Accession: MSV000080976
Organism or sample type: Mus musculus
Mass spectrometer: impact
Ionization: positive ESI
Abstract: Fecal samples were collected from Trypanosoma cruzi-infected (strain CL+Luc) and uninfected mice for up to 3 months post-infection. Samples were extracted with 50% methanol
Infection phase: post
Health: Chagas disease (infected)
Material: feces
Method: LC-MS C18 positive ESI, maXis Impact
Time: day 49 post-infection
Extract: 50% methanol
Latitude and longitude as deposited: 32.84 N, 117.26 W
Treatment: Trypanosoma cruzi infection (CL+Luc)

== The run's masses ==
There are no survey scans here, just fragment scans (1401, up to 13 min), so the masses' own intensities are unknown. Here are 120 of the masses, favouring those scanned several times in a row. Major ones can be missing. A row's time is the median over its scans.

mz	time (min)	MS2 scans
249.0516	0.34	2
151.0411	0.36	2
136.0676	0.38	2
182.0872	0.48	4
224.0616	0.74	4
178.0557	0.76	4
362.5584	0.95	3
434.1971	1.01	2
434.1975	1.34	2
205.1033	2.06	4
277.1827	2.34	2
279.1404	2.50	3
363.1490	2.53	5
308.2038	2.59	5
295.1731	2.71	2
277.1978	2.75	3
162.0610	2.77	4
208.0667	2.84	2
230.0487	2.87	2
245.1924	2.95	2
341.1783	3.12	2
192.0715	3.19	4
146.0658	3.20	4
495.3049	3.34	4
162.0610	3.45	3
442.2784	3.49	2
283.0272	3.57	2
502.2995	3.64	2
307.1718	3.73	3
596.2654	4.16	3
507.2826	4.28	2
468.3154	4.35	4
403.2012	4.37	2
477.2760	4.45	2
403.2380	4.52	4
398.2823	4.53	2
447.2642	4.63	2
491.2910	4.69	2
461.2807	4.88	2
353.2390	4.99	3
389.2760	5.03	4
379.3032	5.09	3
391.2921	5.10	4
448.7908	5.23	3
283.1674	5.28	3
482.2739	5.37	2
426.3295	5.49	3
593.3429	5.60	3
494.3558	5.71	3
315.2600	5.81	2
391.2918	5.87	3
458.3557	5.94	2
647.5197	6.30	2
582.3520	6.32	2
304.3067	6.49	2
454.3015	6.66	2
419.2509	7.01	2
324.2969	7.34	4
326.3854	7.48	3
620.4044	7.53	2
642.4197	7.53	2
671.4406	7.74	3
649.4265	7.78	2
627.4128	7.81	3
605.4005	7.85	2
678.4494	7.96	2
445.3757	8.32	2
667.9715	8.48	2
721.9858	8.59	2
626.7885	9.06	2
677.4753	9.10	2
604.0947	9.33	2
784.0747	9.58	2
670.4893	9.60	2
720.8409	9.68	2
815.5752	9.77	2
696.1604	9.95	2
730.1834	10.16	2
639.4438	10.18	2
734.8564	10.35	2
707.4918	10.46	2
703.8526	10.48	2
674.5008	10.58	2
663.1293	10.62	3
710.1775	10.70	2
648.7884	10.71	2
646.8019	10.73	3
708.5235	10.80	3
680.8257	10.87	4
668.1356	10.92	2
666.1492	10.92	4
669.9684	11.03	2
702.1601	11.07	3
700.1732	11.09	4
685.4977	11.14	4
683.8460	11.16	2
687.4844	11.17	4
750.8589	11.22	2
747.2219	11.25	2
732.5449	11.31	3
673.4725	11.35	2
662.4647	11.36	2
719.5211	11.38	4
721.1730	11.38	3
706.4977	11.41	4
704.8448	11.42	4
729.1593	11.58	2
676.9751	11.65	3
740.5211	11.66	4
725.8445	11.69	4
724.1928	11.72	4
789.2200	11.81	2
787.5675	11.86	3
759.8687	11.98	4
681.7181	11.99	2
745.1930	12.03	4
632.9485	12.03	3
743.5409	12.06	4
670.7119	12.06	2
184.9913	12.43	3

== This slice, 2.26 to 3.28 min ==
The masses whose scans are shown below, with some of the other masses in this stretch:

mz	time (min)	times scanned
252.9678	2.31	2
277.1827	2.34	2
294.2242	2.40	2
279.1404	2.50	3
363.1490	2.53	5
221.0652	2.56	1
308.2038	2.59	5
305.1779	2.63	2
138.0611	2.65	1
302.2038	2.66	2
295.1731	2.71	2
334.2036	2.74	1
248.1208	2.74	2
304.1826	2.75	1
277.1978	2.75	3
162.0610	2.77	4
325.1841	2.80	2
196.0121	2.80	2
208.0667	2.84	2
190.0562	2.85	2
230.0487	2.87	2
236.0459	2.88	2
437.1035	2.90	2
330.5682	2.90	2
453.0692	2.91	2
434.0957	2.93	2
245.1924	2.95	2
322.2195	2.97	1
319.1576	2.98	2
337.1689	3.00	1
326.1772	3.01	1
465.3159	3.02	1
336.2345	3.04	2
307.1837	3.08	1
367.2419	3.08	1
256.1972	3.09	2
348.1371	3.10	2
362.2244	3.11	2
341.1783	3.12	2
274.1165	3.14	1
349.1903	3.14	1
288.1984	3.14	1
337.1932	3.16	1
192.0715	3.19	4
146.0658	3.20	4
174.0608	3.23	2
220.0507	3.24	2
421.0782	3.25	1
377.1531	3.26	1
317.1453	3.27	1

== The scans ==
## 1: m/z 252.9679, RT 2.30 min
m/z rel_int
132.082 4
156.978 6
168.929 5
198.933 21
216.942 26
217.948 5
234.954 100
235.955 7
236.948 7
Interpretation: Likely inorganic or metal-containing ion. (p = 0.80)

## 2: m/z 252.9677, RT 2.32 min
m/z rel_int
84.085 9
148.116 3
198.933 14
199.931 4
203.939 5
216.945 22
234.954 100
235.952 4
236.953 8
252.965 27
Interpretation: Likely inorganic or metal-containing ion. (p = 0.80)

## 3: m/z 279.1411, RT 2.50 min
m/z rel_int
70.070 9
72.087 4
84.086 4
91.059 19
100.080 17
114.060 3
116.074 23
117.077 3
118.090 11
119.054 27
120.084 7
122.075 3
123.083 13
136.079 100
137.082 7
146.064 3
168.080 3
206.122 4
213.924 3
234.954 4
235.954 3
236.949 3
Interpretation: Best ion formula, uncertain: C19H19O2+. The call may need more than this one scan. Much of the strong signal is not assigned to this ion.

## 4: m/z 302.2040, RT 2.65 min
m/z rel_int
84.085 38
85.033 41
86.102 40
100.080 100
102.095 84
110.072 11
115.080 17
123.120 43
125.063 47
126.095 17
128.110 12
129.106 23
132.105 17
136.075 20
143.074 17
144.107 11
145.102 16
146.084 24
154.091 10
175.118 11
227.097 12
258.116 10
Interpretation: Formula: undetermined. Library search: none.

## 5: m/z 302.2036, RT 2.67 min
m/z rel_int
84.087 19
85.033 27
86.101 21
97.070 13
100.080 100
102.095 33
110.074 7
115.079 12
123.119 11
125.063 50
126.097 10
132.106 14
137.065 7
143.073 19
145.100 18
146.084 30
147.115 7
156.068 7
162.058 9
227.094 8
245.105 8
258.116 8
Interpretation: Formula: undetermined. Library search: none.

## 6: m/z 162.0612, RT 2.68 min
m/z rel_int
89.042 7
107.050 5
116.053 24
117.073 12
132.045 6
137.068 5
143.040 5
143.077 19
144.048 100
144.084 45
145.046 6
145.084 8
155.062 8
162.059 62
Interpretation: Peaks explained: 144.048 C6H10NOS+, 116.053 C5H10NS+, 89.042 C4H9S+. Likely formula C6H11NO2S ([M+H]+, ion C6H12NO2S+). (p = 0.89)

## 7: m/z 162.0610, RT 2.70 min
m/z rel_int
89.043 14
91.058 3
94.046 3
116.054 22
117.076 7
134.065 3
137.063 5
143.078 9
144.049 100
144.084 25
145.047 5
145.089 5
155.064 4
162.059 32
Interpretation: Peaks explained: 144.049 C6H10NOS+, 116.054 C5H10NS+, 89.043 C4H9S+. Likely formula C6H11NO2S ([M+H]+, ion C6H12NO2S+). (p = 0.89)

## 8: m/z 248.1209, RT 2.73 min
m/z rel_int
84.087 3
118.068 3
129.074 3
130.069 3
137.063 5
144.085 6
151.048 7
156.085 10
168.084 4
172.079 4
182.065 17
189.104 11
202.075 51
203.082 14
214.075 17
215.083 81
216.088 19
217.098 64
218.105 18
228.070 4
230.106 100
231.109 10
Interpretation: Likely metal adduct ion. (p = 0.51)

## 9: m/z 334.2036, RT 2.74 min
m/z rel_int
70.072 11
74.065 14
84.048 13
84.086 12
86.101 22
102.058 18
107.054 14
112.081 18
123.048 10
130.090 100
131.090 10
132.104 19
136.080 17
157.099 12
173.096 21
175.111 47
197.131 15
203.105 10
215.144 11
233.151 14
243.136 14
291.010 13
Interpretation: Best ion formula, uncertain: C16H32NO4S+. The call may need more than this one scan. Much of the strong signal is not assigned to this ion.

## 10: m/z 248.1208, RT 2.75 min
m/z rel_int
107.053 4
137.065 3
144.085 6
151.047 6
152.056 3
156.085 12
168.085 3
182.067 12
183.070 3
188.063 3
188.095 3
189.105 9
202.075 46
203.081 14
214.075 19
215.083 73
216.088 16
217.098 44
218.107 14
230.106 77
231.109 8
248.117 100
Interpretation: Likely metal adduct ion. (p = 0.51)

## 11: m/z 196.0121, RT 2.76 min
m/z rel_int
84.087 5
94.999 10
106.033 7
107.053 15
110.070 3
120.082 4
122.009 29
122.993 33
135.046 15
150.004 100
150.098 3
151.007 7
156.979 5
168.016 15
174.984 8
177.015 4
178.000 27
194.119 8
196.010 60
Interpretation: Fragment formulas: 178.000 C4H4NO7+, 168.016 C3H6NO7+, 150.004 C3H4NO6+, 122.009 C2H4NO5+. Best ion formula, uncertain: C4H6NO8+. (p = 0.75)

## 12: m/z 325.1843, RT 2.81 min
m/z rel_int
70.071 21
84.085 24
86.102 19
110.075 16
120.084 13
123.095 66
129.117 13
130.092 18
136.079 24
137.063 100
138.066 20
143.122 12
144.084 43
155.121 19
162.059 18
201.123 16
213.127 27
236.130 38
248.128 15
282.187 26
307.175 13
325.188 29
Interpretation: Precursor loses H2O to 307.175. Formula: undetermined. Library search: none.

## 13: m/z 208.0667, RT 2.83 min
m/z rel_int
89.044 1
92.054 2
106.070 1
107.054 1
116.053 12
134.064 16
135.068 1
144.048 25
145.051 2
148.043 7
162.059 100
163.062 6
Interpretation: Best ion formula, uncertain: C7H14NO4S+. This ion alone may not settle the call. (p = 0.68)

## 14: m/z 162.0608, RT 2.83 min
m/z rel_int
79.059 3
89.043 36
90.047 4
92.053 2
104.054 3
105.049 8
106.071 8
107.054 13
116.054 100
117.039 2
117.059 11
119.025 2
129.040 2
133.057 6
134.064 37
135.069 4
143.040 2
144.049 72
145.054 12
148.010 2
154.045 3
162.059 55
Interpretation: Fragment formulas: 144.049 C6H10NOS+, 134.064 C5H12NOS+, 116.054 C5H10NS+. Likely formula C6H11NO2S ([M+H]+, ion C6H12NO2S+). (p = 0.83)

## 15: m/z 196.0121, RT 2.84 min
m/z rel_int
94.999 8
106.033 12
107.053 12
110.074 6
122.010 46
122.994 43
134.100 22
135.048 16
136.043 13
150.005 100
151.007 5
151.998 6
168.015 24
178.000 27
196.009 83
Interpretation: Ranked ion formulas (unconfirmed): C5H10NO3S2+ 0.59. If right, neutral C5H9NO3S2, [M+H]+. If C5H10NO3S2+: fragments: 178.000 C5H8NO2S2+, 150.005 C4H8NOS2+, 122.994 C3H7OS2+, 122.010 C3H8NS2+. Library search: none.

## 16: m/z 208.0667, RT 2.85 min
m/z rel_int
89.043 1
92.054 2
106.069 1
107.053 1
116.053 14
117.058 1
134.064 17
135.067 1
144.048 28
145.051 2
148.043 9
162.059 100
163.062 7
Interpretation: Best ion formula, uncertain: C7H14NO4S+. This ion alone may not settle the call. (p = 0.68)

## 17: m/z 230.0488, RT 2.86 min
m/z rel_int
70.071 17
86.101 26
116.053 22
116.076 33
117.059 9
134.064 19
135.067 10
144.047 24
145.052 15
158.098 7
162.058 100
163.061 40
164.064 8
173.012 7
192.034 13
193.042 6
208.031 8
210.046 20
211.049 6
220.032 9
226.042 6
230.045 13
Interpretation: Precursor loses C3H2O3 to 144.047. Best ion formula, uncertain: C7H13NNaO4S+. This ion alone may not settle the call. (p = 0.71)

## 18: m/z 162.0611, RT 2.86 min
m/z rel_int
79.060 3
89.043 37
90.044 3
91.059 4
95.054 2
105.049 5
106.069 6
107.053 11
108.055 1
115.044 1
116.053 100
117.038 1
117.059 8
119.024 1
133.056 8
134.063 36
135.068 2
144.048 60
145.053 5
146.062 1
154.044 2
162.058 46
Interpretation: Fragment formulas: 144.048 C6H10NOS+, 116.053 C5H10NS+, 89.043 C4H9S+. Likely formula C6H11NO2S ([M+H]+, ion C6H12NO2S+). (p = 0.83)

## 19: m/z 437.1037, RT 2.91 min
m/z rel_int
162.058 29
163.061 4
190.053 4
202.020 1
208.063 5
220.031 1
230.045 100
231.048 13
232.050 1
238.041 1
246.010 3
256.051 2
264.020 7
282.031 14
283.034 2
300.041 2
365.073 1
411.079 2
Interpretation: Ranked ion formulas (unconfirmed): C19H21N2O8S+ 0.13. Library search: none.

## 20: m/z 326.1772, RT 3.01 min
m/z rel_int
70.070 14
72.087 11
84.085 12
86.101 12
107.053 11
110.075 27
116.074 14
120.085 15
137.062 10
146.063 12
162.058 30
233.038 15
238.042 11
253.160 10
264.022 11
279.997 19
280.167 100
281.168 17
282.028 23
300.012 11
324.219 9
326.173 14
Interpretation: Fragments: 253.160 C18H21O+, 137.062 C8H9O2+. Best ion formula, uncertain: C20H24NO3+. Much of the strong signal is not assigned to this ion.

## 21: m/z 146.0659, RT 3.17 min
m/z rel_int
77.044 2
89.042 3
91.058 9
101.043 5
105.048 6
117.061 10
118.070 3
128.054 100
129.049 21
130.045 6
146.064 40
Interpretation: Assigned ions: 128.054 C6H10NS+, 101.043 C5H9S+, 91.058 C4H11S+. Likely formula C6H11NOS ([M+H]+, ion C6H12NOS+). (p = 0.88)

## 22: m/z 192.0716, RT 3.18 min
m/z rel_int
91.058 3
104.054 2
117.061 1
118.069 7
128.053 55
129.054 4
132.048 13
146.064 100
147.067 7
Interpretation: Best ion formula, uncertain: C7H14NO3S+. This scan alone may not settle the call. (p = 0.70).
Candidates for C7H13NO3S [M+H]+, with the chance of each: N-acetyl-dl-methionine, CSCCC(NC(C)=O)C(=O)O 0.33 | CC(=O)CNC(CCS)C(=O)O 0.03 | something else 0.64

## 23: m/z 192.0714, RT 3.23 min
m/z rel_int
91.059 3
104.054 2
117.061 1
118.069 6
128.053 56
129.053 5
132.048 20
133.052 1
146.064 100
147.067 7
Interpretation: Likely formula C7H13NO3S ([M+H]+, ion C7H14NO3S+). This scan alone may not settle the call. (p = 0.74).
Candidates for C7H13NO3S [M+H]+, with the chance of each: N-acetyl-dl-methionine, CSCCC(NC(C)=O)C(=O)O 0.37 | CC(=O)CNC(CCS)C(=O)O 0.03 | something else 0.60

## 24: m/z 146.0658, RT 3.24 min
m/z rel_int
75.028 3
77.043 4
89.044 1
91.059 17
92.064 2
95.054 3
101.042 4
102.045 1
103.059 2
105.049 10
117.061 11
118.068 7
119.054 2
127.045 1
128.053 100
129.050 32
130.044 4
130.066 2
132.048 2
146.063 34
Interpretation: Assigned product ions: 128.053 C6H10NS+, 118.068 C5H12NS+, 91.059 C4H11S+. Likely formula C6H11NOS ([M+H]+, ion C6H12NOS+). (p = 0.88)

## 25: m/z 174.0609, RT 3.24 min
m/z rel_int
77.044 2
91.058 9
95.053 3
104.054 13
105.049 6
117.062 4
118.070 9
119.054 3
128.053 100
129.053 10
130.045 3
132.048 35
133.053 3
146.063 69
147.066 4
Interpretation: Comes out with scan 23, and the two masses fit one molecule, C7H13NO3S, as [M+H]+ there and [M+H-H2O]+ here. So this ion is probably C7H12NO2S+.
Candidates for C7H13NO3S [M+H-H2O]+, with the chance of each: N-acetyl-dl-methionine, CSCCC(NC(C)=O)C(=O)O 0.21 | something else 0.79

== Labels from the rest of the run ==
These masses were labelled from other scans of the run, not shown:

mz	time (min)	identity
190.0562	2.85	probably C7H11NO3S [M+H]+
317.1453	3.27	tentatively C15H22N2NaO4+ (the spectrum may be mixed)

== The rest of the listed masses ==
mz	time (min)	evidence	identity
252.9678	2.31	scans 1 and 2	probably an inorganic or metal-containing ion
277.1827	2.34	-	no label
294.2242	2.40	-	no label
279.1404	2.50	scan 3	tentatively C19H19O2+ (the spectrum may be mixed)
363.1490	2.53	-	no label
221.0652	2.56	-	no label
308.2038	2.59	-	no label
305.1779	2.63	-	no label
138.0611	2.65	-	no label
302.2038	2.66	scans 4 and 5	no label
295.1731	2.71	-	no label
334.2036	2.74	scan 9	tentatively C16H32NO4S+ (the spectrum may be mixed)
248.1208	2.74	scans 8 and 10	probably a metal adduct ion
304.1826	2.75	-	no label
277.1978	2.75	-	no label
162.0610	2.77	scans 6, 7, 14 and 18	probably C6H11NO2S [M+H]+
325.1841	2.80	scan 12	no label
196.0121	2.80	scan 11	tentatively C4H6NO8+
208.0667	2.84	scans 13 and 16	tentatively C7H14NO4S+
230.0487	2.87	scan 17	tentatively C7H13NNaO4S+
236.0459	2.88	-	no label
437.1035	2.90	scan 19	no label
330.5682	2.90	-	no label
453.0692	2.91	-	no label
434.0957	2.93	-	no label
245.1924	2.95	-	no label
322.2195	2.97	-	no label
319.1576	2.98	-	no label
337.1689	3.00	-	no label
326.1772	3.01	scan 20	tentatively C20H24NO3+ (the spectrum may be mixed)
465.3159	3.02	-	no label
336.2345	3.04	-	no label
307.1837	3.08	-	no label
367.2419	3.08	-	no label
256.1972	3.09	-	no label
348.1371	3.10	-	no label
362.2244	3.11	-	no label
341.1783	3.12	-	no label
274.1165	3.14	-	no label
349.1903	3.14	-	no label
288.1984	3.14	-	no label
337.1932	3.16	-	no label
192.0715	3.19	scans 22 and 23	probably C7H13NO3S [M+H]+
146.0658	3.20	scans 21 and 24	probably C6H11NOS [M+H]+
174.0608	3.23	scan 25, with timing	probably [M+H-H2O]+ of the molecule that gives 192.0715 (C7H13NO3S)
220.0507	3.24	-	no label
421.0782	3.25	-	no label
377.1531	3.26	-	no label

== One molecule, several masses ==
- At 3.19 min, 2 masses probably come from one molecule, C7H13NO3S: 192.0715 [M+H]+ and 174.0608 [M+H-H2O]+.